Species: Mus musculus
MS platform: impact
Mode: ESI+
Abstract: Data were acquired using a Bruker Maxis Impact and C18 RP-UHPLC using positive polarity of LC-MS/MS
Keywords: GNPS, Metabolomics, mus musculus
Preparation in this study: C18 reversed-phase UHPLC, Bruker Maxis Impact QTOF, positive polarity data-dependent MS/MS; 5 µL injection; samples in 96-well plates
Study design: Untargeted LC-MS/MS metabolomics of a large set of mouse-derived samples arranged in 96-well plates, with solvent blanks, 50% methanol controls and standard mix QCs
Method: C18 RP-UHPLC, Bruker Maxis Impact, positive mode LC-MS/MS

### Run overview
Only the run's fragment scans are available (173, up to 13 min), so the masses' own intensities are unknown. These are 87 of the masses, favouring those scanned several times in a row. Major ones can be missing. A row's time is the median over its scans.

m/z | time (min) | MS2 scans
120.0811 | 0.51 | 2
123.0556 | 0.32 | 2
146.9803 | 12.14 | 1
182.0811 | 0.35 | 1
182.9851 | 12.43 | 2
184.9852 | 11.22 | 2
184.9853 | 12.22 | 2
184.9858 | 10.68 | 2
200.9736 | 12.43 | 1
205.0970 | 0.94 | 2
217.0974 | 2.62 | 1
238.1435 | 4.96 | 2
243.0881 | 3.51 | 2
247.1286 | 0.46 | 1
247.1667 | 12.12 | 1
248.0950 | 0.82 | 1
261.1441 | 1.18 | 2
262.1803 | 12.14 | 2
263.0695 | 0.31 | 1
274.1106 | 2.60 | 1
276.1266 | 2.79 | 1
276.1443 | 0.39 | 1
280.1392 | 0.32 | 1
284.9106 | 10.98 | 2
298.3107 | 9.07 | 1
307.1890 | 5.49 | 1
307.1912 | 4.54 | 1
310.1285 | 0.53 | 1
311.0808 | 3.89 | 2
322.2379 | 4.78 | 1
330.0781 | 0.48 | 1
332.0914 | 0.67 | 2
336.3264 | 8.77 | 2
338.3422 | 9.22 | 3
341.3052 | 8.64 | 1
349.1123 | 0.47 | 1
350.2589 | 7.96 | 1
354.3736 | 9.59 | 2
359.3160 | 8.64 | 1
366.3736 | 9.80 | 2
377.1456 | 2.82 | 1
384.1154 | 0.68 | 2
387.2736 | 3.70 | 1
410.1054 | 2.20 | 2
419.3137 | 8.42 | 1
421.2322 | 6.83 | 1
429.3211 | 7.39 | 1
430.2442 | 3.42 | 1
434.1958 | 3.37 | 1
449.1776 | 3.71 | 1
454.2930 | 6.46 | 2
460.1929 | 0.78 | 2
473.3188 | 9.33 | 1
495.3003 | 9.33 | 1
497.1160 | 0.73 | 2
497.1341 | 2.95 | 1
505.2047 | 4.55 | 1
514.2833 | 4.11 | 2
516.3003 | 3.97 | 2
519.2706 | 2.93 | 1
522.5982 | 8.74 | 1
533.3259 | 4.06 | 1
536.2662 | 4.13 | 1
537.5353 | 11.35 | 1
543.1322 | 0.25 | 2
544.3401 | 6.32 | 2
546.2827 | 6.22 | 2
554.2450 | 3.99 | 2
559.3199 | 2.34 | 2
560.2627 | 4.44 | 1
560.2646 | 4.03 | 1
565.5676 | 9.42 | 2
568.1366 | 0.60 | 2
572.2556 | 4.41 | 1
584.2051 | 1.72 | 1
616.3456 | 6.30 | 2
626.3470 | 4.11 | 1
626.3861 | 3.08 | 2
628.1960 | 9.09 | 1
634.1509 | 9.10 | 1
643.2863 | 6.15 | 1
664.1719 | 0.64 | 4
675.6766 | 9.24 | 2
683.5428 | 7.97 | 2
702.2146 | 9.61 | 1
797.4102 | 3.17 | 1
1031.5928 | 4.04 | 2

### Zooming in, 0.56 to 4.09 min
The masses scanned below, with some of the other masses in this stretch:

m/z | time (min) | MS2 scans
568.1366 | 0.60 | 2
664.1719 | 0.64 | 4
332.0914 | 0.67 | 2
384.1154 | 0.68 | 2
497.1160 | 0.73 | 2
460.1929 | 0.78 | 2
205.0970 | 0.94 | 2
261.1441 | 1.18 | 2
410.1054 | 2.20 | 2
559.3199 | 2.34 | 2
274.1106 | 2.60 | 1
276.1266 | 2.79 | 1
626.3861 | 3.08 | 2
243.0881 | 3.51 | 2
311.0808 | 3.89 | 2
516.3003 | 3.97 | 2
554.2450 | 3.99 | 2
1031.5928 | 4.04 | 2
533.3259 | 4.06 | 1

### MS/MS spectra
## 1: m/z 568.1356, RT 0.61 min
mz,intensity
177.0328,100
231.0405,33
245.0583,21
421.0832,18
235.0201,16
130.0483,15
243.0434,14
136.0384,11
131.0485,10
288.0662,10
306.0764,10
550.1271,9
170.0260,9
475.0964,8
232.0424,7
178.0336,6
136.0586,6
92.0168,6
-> Fragments: 550.1271 C29H18F2N7OS+, 475.0964 C26H15N6O2S+, 245.0583 C10H6FN6O+, 231.0405 C9H9F2N2OS+, 92.0168 C2H6NOS+. C29H20F2N7O2S+ fits the precursor's mass; [M+H]+ of C29H19F2N7O2S. Structure not assigned.

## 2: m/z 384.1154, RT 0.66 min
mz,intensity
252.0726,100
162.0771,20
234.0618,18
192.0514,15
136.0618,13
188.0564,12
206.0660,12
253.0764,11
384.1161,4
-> Peaks explained: 206.0660 C7H12NO6+, 136.0618 C5H6N5+. [M+H]+ of S-N6-succinyladenosine (C14H17N5O8); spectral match. O=C(O)CC(Nc1ncnc2c1ncn2C1OC(CO)C(O)C1O)C(=O)O. (Nucleosides, nucleotides, and analogues / Purine nucleosides)

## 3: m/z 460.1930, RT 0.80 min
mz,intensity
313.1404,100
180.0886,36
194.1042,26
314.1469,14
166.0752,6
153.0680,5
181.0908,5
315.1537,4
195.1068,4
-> Fragment formulas: 194.1042 C8H12N5O+, 180.0886 C7H10N5O+. Best structure, with high confidence: 5-methyltetrahydrofolic acid, CN1c2c(nc(N)[nH]c2=O)NCC1CNc1ccc(C(=O)NC(CCC(=O)O)C(=O)O)cc1 (C20H25N7O6, [M+H]+). Confidence 0.96. Class: Pteridines and derivatives.
Candidates for C20H25N7O6 [M+H]+, with the chance of each:
5-methyltetrahydrofolic acid, CN1c2c(nc(N)[nH]c2=O)NCC1CNc1ccc(C(=O)NC(CCC(=O)O)C(=O)O)cc1, p=96%
something else, p=4%

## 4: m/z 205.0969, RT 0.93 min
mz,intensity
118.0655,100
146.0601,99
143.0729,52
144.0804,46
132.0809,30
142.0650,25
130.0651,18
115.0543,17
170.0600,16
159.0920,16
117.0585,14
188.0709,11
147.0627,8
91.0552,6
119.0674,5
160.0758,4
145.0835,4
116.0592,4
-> Peaks explained: 146.0601 C9H8NO+, 144.0804 C10H10N+, 132.0809 C9H10N+, 118.0655 C8H8N+. [M+H]+ of Tryptophan (C11H12N2O2); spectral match. NC(Cc1c[nH]c2ccccc12)C(=O)O. Compound class: Organoheterocyclic compounds > Indoles and derivatives.

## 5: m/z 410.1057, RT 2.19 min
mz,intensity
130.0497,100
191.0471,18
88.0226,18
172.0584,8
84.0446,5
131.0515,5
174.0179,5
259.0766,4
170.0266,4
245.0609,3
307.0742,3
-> C14H24N3O7S2+; most likely C14H23N3O7S2 as [M+H]+. No structure assigned. Confidence 0.96. Class: Carboxylic acids and derivatives.
Candidates for C14H23N3O7S2 [M+H]+, with the chance of each:
CSCSCC(NC(=O)CCC(NC(C)=O)C(=O)O)C(=O)NCC(=O)O (in silico), p=21%
CSCSCC(NC(=O)C(CCC(=O)O)NC(C)=O)C(=O)NCC(=O)O, p=8%
something else, p=71%

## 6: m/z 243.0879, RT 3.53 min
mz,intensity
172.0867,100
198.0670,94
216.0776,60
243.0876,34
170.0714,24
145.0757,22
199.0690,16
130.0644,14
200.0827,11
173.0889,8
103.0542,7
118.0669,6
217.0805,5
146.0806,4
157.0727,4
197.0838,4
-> Neutral losses: CHN (hydrogen cyanide) to 216.0776. Putatively lumichrome (C12H10N4O2, [M+H]+): Cc1cc2nc3[nH]c(=O)[nH]c(=O)c3nc2cc1C. (Pteridines and derivatives)

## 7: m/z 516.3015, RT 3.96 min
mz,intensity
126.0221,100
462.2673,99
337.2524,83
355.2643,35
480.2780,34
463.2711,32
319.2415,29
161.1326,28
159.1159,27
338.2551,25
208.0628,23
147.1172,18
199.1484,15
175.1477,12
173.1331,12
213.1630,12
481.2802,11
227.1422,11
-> C26H46NO7S+; most likely C26H45NO7S as [M+H]+. No structure assigned. Confidence 0.99. Class: Steroids and steroid derivatives.

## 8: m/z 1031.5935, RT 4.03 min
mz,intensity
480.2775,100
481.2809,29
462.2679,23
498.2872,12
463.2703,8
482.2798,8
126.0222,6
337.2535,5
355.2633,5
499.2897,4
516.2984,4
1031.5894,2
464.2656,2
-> Composition C52H91N2O14S2+; not identified further. Confidence 1.00. Class: Steroids and steroid derivatives.

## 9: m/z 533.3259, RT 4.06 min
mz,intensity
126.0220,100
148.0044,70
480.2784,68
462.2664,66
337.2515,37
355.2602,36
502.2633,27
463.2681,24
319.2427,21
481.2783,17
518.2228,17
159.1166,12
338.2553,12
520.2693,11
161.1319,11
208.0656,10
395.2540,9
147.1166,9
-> Comes out with scan 7, and the two masses fit one molecule, C26H45NO7S, as [M+H]+ there and [M+NH4]+ here. Likely taurohyocholic acid, CC(CCC(=O)NCCS(=O)(=O)O)C1CCC2C3C(O)C(O)C4CC(O)CCC4(C)C3CCC12C or a close isomer (C26H45NO7S, [M+NH4]+). Confidence 0.79. Class: Steroids and steroid derivatives.
Candidates for C26H45NO7S [M+NH4]+, with the chance of each:
taurohyocholic acid, CC(CCC(=O)NCCS(=O)(=O)O)C1CCC2C3C(O)C(O)C4CC(O)CCC4(C)C3CCC12C, p=18%
CC(CCC(=O)NCCS(=O)(=O)O)C1CCC2C3(O)CCC4CC(O)CCC4(C)C3CC(O)C12C, p=6%
something else, p=76%

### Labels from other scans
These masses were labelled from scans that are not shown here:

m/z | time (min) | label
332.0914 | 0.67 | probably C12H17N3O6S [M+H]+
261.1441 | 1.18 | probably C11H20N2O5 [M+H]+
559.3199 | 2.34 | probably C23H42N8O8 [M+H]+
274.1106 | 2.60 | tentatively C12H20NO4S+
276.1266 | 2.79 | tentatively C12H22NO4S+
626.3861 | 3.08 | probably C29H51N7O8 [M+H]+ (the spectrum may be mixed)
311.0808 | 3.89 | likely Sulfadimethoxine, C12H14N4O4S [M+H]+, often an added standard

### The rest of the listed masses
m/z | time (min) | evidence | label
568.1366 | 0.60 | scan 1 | probably C29H19F2N7O2S [M+H]+
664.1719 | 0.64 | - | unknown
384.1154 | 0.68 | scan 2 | putatively S-N6-succinyladenosine, C14H17N5O8 [M+H]+
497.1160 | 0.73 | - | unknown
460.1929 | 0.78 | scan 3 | 5-methyltetrahydrofolic acid, C20H25N7O6 [M+H]+
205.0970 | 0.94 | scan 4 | putatively Tryptophan, C11H12N2O2 [M+H]+
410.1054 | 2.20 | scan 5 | probably C14H23N3O7S2 [M+H]+
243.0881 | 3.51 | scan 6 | putatively lumichrome, C12H10N4O2 [M+H]+
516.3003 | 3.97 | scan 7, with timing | probably [M+H]+ of the molecule that gives 533.3259 (likely taurohyocholic acid or an isomer)
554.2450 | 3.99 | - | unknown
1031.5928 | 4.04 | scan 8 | C52H91N2O14S2+
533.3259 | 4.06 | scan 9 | likely taurohyocholic acid or an isomer, C26H45NO7S [M+NH4]+

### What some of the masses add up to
- At 4.06 min, 2 masses probably come from one molecule, likely taurohyocholic acid or an isomer (C26H45NO7S): 533.3259 [M+NH4]+ and 516.3003 [M+H]+.